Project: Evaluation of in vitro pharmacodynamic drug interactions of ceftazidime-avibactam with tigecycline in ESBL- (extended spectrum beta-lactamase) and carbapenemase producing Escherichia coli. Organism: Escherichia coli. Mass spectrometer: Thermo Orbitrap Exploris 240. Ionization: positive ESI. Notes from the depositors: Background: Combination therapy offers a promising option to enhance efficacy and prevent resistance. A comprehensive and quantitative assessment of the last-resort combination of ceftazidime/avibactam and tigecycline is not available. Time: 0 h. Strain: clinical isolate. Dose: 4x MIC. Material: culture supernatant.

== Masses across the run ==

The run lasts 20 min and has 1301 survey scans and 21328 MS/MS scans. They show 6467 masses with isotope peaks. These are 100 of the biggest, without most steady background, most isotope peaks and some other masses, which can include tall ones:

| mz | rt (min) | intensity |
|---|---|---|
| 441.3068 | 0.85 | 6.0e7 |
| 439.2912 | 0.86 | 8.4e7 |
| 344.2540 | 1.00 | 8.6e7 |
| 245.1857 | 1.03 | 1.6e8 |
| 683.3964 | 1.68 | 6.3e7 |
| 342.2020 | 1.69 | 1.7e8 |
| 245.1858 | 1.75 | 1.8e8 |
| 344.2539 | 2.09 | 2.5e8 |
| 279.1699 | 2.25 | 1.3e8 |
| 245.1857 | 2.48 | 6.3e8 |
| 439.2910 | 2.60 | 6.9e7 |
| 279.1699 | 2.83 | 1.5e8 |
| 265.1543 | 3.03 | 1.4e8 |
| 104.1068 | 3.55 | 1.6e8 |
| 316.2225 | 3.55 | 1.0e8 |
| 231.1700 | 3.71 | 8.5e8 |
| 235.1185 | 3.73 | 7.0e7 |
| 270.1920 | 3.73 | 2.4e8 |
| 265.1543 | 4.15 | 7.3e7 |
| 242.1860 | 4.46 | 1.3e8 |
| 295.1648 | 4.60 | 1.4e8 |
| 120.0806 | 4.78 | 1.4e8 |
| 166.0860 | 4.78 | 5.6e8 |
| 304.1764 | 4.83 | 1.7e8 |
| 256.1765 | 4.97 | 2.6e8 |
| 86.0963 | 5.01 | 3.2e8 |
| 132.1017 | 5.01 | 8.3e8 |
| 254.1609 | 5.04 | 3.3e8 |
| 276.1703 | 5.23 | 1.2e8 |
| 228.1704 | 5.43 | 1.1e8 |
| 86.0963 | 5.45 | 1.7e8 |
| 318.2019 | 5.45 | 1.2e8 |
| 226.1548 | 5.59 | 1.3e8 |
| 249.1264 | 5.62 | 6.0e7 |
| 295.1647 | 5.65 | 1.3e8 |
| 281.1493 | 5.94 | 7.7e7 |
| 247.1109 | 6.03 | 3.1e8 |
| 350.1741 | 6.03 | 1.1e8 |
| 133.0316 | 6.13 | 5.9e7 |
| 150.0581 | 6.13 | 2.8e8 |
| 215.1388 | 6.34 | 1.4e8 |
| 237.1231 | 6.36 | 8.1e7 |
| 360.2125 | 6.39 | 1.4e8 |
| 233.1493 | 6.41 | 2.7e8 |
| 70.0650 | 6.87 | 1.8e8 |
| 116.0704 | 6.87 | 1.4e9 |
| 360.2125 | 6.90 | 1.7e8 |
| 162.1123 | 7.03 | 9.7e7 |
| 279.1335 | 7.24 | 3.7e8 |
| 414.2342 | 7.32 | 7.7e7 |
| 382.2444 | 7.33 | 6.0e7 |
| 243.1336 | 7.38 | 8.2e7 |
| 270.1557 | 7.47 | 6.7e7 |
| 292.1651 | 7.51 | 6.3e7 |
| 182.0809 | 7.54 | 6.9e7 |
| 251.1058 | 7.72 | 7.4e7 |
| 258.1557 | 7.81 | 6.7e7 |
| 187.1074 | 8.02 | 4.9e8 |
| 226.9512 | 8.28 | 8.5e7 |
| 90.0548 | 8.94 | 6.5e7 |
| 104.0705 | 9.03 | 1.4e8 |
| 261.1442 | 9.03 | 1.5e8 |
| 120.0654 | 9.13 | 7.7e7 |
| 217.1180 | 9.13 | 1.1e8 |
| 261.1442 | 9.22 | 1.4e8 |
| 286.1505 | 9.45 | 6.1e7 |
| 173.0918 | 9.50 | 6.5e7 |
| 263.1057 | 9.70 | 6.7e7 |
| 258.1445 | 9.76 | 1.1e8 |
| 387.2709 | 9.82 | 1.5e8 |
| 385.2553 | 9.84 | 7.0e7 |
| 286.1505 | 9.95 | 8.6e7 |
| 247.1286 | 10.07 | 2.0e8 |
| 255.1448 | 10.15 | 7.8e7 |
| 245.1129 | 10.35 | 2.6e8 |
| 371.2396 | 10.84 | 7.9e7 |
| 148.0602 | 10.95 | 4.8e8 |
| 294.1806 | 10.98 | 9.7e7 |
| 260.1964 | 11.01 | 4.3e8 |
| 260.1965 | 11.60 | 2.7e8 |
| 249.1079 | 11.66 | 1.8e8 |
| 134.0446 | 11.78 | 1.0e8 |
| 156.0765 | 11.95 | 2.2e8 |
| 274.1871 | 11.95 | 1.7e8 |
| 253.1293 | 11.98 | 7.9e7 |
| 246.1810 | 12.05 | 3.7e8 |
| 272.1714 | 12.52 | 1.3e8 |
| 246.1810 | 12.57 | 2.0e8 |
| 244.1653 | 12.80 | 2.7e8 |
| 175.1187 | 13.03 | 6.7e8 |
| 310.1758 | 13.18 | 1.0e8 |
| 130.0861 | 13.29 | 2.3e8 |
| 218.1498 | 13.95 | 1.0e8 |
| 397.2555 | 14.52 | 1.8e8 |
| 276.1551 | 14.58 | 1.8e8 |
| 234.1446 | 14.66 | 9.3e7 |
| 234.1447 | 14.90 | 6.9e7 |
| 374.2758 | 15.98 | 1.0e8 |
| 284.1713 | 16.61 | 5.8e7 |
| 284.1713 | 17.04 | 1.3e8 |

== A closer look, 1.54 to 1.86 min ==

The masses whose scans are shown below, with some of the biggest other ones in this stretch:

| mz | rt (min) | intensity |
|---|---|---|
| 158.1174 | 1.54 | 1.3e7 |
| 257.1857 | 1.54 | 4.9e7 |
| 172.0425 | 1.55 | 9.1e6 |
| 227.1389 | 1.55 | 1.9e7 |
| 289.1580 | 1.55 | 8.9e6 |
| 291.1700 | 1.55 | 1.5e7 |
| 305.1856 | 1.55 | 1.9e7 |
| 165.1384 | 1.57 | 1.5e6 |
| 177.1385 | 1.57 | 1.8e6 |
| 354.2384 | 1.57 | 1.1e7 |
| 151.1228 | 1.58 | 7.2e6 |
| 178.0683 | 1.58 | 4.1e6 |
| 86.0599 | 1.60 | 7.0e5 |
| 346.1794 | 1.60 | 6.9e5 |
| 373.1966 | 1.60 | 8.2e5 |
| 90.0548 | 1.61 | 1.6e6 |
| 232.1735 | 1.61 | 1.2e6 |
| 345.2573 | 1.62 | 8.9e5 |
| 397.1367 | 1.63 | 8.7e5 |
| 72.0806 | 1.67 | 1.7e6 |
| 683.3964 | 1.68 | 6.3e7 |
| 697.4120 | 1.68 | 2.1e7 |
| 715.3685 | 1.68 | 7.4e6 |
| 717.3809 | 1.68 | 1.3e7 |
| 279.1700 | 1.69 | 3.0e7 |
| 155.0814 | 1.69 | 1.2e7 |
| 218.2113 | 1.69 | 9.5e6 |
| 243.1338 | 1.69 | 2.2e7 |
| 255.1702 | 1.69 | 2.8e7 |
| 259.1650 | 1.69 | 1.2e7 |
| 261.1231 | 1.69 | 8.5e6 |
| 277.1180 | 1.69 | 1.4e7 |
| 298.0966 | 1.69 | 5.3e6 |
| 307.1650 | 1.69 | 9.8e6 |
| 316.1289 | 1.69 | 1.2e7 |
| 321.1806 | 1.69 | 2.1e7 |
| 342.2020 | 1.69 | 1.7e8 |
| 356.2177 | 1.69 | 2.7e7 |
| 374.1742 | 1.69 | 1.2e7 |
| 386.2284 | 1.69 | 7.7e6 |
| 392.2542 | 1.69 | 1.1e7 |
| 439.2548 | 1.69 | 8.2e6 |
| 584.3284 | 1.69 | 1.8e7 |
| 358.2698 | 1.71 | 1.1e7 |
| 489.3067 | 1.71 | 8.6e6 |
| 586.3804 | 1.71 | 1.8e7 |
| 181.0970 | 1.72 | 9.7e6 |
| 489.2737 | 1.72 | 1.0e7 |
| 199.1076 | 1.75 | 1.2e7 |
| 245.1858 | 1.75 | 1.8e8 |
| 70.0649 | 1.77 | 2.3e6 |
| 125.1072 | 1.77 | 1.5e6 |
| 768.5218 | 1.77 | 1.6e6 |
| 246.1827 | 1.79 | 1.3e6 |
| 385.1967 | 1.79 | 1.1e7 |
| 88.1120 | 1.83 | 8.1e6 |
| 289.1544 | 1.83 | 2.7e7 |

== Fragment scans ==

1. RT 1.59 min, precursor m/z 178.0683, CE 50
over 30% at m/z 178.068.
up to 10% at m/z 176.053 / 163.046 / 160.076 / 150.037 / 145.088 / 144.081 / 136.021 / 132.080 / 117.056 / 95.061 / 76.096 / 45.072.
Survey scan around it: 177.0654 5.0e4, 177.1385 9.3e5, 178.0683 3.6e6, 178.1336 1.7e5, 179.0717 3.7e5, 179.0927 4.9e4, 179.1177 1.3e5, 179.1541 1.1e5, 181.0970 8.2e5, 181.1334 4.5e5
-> Composition C10H12NS+; not identified further.
Fragment ions:
117.056: C8H7N+•
132.080: C9H10N+ (CH2S lost)
136.021: C7H6NS+ (C3H6 lost)
144.081: C10H10N+ (H2S lost)
145.088: C10H11N+•
150.037: C8H8NS+ (C2H4 lost)
163.046: C9H9NS+•
178.068: C10H12NS+ (precursor)

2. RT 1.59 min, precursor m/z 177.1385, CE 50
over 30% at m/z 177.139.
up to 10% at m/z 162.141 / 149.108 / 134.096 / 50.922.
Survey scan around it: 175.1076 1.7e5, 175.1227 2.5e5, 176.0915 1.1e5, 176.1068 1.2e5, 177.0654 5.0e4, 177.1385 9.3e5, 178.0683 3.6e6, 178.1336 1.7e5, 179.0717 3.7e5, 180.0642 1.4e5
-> C11H17N2+; most likely C11H16N2 as [M+H]+. No structure assigned.
Candidates for C11H16N2 [M+H]+, with the chance of each:
1-(3-Methylphenyl)piperazine, Cc1cccc(N2CCNCC2)c1 28%
1-(4-ethylphenyl)pyrazolidine, CCc1ccc(N2CCCN2)cc1 5%
not listed 67%
Fragment ions:
134.096: C9H12N+ (C2H5N lost)
149.108: C9H13N2+ (C2H4 lost)
177.139: C11H17N2+ (precursor)

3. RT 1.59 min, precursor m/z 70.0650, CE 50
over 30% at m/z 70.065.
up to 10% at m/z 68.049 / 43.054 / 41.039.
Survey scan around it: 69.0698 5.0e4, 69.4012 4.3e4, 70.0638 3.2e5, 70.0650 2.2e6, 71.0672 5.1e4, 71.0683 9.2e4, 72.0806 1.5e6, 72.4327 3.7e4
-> Composition C4H8N+; not identified further.
Fragment ions:
41.039: C3H5+ (CH3N lost)
43.054: C3H7+ (HCN lost)
70.065: C4H8N+ (precursor)

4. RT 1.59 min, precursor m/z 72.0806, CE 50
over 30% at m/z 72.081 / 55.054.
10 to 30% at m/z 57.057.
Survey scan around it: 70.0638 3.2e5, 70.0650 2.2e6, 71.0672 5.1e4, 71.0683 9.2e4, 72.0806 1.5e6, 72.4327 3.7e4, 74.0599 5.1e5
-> Best ion formula, uncertain: C4H10N+. May be an in-source fragment.
Fragment ions:
55.054: C4H7+ (NH3 lost)
72.081: C4H10N+ (precursor)

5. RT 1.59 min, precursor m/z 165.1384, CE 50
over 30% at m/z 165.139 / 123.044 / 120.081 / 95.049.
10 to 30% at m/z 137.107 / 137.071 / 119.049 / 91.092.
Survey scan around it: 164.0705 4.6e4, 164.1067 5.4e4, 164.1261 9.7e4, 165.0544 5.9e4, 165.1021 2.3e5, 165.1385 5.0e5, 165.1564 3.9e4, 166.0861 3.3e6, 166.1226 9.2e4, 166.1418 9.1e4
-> Best ion formula, uncertain: C10H17N2+.

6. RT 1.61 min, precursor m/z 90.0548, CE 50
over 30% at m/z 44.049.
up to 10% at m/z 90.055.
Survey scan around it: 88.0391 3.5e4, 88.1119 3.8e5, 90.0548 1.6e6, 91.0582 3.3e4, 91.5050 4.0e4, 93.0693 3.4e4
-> C3H8NO2+; most likely C3H7NO2 as [M+H]+. No structure assigned. This scan alone may not settle the call.
Fragment ions:
44.049: C2H6N+ (CH2O2 lost)
90.055: C3H8NO2+ (precursor)

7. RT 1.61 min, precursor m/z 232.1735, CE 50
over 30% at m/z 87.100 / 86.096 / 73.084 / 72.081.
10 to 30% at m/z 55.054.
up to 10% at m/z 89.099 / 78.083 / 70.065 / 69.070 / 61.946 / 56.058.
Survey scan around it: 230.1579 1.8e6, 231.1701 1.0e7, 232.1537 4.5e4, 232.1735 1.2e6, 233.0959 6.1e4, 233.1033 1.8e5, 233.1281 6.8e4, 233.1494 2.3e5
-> Tentatively ValylIsoleucine, CCC(C)C(NC(=O)C(N)C(C)C)C(=O)O or a related isomer (C11H22N2O3, [M+H]+). What was isolated is the M+1 isotope of that ion.

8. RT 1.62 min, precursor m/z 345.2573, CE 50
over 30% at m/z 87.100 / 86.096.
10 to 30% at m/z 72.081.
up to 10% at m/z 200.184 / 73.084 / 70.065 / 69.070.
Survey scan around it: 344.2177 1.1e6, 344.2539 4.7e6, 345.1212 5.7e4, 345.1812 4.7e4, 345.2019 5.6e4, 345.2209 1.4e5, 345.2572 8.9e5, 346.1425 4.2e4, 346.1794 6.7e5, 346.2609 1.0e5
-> Tentatively Leu-Ile-Val, CCC(C)C(NC(=O)C(N)CC(C)C)C(=O)NC(C(=O)O)C(C)C or a related isomer (C17H33N3O4, [M+H]+). What was isolated is the M+1 isotope of that ion.

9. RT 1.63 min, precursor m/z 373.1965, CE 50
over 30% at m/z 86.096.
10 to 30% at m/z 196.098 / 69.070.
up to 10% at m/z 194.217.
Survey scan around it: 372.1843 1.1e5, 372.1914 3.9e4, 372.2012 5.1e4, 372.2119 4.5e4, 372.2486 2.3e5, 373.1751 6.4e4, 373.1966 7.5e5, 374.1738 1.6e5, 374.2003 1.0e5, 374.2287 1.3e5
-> Best ion formula, uncertain: C17H29N2O7+.
Fragment ions:
69.070: C5H9+
86.096: C5H12N+
196.098: C10H14NO3+ (C7H15NO4 lost)

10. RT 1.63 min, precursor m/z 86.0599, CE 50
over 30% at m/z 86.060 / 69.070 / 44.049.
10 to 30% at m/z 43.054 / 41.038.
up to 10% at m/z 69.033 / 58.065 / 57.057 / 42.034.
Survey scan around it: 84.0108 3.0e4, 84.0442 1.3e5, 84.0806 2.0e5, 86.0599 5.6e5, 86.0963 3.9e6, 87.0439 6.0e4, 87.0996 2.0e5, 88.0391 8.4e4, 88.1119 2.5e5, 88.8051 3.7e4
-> C4H8NO+; most likely C4H7NO as [M+H]+. No structure assigned. The spectrum may be mixed.
Candidates for C4H7NO [M+H]+, with the chance of each:
pyrrolidin-3-one, O=C1CCNC1 10%
2-methylazetidin-3-one, CC1NCC1=O 3%
not listed 87%
Fragment ions:
41.038: C3H5+ (CH3NO lost)
42.034: C2H4N+ (C2H4O lost)
43.054: C3H7+ (HNCO lost)
44.049: C2H6N+ (C2H2O lost)
58.065: C3H8N+ (CO lost)
69.033: C4H5O+ (NH3 lost)
86.060: C4H8NO+ (precursor)

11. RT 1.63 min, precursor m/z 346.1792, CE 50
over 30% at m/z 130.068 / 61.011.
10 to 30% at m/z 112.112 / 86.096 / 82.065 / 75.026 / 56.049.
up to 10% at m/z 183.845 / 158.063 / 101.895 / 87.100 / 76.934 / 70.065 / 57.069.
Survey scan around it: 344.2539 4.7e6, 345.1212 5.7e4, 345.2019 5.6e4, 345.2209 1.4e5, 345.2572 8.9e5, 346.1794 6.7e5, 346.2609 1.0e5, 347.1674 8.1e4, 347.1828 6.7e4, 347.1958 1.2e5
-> Formula candidates: C15H28N3O4S+, score 0.76. Top candidate: [M+H]+ of C15H27N3O4S. Assuming C15H28N3O4S+: fragment formulas: 158.063 C7H12NOS+, 130.068 C6H12NS+, 112.112 C7H14N+, 86.096 C5H12N+, 82.065 C5H8N+, 75.026 C3H7S+, 70.065 C4H8N+, 61.011 C2H5S+, 57.069 C4H9+, 56.049 C3H6N+.

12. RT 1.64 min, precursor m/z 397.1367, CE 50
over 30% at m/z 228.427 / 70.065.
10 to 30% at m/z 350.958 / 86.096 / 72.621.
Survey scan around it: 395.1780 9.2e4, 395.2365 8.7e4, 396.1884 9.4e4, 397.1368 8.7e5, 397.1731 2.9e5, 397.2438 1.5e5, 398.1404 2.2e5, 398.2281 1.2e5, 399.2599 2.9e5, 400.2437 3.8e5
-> Composition C16H26KN2O7+; not identified further. This ion alone may not settle the call. Some main peaks are unassigned, so the spectrum may be mixed.

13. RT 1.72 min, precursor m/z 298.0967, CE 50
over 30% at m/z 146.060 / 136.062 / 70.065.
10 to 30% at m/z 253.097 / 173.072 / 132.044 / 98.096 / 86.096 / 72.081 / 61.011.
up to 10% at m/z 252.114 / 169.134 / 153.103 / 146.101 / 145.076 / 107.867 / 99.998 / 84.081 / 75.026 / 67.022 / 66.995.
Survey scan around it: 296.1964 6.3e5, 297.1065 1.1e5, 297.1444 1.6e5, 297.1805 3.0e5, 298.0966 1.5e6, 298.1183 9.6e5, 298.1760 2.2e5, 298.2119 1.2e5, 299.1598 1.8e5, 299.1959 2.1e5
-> 5'-methylthioadenosine, CSCC1OC(n2cnc3c(N)ncnc32)C(O)C1O; C11H15N5O3S, [M+H]+. No standard was run.
Candidates for C11H15N5O3S [M+H]+, with the chance of each:
5'-methylthioadenosine, CSCC1OC(n2cnc3c(N)ncnc32)C(O)C1O 93%
not listed 7%
Fragment ions:
61.011: C2H5S+
70.065: C4H8N+
72.081: C4H10N+
75.026: C3H7S+
84.081: C5H10N+
86.096: C5H12N+
98.096: C6H12N+
132.044: C8H6NO+ (C3H10N4O2S lost)
136.062: C5H6N5+ protonated adenine
145.076: C9H9N2+ (C2H7N3O3S lost)
146.060: C9H8NO+ (C2H8N4O2S lost)
153.103: C8H13N2O+ (C3H3N3O2S lost)
173.072: C10H9N2O+ (CH7N3O2S lost)

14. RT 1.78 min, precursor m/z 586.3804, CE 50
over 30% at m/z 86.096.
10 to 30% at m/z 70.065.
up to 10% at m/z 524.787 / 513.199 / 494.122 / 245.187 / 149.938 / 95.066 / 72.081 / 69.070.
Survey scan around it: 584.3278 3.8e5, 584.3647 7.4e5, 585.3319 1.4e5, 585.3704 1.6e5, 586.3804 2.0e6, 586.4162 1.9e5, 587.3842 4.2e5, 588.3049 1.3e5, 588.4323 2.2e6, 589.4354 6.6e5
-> Best ion formula, uncertain: C28H52N5O8+.
Fragment ions:
69.070: C5H9+
70.065: C4H8N+
72.081: C4H10N+
86.096: C5H12N+

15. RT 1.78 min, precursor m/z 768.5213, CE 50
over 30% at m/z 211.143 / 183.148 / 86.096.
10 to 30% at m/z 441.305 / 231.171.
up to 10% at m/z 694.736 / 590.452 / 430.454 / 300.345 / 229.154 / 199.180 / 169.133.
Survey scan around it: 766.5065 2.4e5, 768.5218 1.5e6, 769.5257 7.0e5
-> Fragments with one fitting formula: 169.133 C9H17N2O+, 86.096 C5H12N+. Commonly read as 86.096 (leucine or isoleucine immonium), though other structures fit.

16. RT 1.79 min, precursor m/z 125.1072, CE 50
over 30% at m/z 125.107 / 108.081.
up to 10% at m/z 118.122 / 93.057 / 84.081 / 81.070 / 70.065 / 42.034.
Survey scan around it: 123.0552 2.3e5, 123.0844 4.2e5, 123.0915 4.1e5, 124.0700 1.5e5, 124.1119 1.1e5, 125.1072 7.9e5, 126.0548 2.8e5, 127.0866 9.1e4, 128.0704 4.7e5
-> Composition C7H13N2+; not identified further.
Fragment ions:
42.034: C2H4N+ (C5H9N lost)
70.065: C4H8N+ (C3H5N lost)
81.070: C6H9+ (CH4N2 lost)
84.081: C5H10N+ (C2H3N lost)
108.081: C7H10N+ (NH3 lost)
125.107: C7H13N2+ (precursor)

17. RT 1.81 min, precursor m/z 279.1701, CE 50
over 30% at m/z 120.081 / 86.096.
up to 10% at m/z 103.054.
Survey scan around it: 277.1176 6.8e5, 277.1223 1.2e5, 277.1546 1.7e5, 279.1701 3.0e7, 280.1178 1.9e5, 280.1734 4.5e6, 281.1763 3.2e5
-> Tentatively H-Phe-Leu-OH, CC(C)CC(NC(=O)C(N)Cc1ccccc1)C(=O)O or a related isomer (C15H22N2O3, [M+H]+).
Fragment ions:
86.096: C5H12N+ (C10H11NO3 lost)
103.054: C8H7+ (C7H16N2O3 lost)
120.081: C8H10N+ (C7H13NO3 lost)

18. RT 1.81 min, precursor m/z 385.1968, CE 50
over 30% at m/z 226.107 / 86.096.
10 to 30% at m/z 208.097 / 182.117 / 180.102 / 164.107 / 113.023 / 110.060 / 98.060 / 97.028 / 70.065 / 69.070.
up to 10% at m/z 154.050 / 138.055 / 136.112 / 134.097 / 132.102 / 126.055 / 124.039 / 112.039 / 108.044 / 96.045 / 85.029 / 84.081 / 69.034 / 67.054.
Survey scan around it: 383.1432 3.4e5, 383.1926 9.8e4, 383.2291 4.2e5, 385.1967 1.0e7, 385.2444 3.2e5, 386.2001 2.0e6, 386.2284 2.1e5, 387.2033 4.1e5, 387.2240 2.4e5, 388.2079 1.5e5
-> Precursor loses C8H13NO5 to 182.117. Formula candidates: C18H29N2O7+, score 0.73. Top candidate: [M+H]+ of C18H28N2O7. Assuming C18H29N2O7+: fragment formulas: 226.107 C11H16NO4+, 208.097 C11H14NO3+, 182.117 C10H16NO2+, 180.102 C10H14NO2+, 164.107 C10H14NO+, 154.050 C7H8NO3+, 138.055 C7H8NO2+, 136.112 C9H14N+, 134.097 C9H12N+, 132.102 C6H14NO2+, 126.055 C6H8NO2+, 124.039 C6H6NO2+, 113.023 C5H5O3+, 112.039 C5H6NO2+, 110.060 C6H8NO+, 108.044 C6H6NO+, 98.060 C5H8NO+, 97.028 C5H5O2+, 96.045 C5H6NO+, 86.096 C5H12N+, 85.029 C4H5O2+, 84.081 C5H10N+, 70.065 C4H8N+, 69.070 C5H9+, 69.034 C4H5O+, 67.054 C5H7+.

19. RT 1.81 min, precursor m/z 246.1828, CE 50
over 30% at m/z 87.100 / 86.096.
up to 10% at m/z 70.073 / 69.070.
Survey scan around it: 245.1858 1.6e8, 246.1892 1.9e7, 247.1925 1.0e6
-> Fragments with one fitting formula: 86.096 C5H12N+, 69.070 C5H9+. Commonly read as 86.096 (leucine or isoleucine immonium), though other structures fit. The spectrum may be mixed.

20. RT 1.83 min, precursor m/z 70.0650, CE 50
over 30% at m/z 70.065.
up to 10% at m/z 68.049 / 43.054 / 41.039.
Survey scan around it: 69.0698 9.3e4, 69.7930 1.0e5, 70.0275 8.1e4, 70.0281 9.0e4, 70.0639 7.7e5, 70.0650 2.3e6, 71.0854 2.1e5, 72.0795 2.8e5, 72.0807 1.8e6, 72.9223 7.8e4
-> Composition C4H8N+; not identified further.
Fragment ions:
41.039: C3H5+ (CH3N lost)
43.054: C3H7+ (HCN lost)
70.065: C4H8N+ (precursor)

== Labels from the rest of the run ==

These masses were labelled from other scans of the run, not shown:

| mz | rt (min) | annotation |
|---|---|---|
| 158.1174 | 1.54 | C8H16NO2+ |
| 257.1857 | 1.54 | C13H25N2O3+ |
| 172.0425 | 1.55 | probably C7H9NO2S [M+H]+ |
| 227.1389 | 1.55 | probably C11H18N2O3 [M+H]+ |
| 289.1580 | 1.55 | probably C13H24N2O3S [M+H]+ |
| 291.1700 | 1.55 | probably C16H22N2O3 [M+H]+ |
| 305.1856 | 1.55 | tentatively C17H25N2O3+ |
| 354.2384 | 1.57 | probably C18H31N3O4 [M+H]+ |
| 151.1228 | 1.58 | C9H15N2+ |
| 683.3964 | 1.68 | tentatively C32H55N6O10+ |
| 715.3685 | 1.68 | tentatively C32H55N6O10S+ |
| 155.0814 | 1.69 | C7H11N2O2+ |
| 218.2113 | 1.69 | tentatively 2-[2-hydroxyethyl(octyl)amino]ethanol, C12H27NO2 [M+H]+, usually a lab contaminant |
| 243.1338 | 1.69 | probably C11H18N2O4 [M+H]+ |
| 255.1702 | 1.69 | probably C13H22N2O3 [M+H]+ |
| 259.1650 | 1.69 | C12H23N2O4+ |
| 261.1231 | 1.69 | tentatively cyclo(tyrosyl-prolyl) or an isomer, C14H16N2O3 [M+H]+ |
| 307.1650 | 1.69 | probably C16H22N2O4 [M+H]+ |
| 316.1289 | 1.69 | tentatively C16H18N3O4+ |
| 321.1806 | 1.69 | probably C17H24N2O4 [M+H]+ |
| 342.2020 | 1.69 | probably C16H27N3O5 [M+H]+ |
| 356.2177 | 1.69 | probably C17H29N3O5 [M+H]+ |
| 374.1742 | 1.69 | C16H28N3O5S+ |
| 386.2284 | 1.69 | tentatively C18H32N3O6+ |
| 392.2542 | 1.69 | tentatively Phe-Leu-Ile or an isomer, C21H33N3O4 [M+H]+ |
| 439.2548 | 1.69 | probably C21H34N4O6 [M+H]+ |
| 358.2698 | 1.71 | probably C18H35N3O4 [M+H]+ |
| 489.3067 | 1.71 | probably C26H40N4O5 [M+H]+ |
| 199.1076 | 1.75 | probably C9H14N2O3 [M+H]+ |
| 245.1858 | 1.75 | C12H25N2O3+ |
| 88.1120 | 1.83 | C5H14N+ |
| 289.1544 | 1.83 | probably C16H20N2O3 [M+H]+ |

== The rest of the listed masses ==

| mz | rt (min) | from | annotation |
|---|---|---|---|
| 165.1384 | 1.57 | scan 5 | tentatively C10H17N2+ |
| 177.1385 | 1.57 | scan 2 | probably C11H16N2 [M+H]+ |
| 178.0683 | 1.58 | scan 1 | C10H12NS+ |
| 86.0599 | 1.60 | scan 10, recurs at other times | probably C4H7NO [M+H]+ (the spectrum may be mixed) (perhaps background, or a peak's tail) |
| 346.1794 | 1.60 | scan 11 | not assigned |
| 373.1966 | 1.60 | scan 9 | tentatively C17H29N2O7+ |
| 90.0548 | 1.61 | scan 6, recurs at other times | probably C3H7NO2 [M+H]+ (perhaps background, or a peak's tail) |
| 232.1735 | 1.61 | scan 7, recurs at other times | perhaps an isotope peak of C11H23N2O3+ (perhaps background, or a peak's tail) |
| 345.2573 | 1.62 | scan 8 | perhaps an isotope peak of C17H34N3O4+ |
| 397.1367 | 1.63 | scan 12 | probably C16H26KN2O7+ (the spectrum may be mixed) |
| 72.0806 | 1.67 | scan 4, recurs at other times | tentatively C4H10N+ (perhaps background, or a peak's tail) |
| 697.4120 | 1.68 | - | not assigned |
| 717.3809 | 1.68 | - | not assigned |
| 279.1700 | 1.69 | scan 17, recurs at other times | tentatively H-Phe-Leu-OH or an isomer, C15H22N2O3 [M+H]+ (perhaps background, or a peak's tail) |
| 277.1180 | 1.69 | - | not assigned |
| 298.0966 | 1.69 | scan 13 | 5'-methylthioadenosine, C11H15N5O3S [M+H]+ |
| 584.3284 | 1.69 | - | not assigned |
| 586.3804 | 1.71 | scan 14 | tentatively C28H52N5O8+ |
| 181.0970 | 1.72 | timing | probably [M+H-H2O]+ of the molecule that gives 199.1076 (C9H14N2O3) |
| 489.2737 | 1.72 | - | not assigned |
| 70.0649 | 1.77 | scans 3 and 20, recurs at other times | C4H8N+ (perhaps background, or a peak's tail) |
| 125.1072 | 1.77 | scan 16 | C7H13N2+ |
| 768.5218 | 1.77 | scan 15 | not assigned |
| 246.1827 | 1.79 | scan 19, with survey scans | probably an isotope peak of 245.1858 |
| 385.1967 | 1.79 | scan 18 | not assigned |

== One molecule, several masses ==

- At 1.75 min, 2 masses probably come from one molecule, C9H14N2O3: 199.1076 [M+H]+ and 181.0970 [M+H-H2O]+.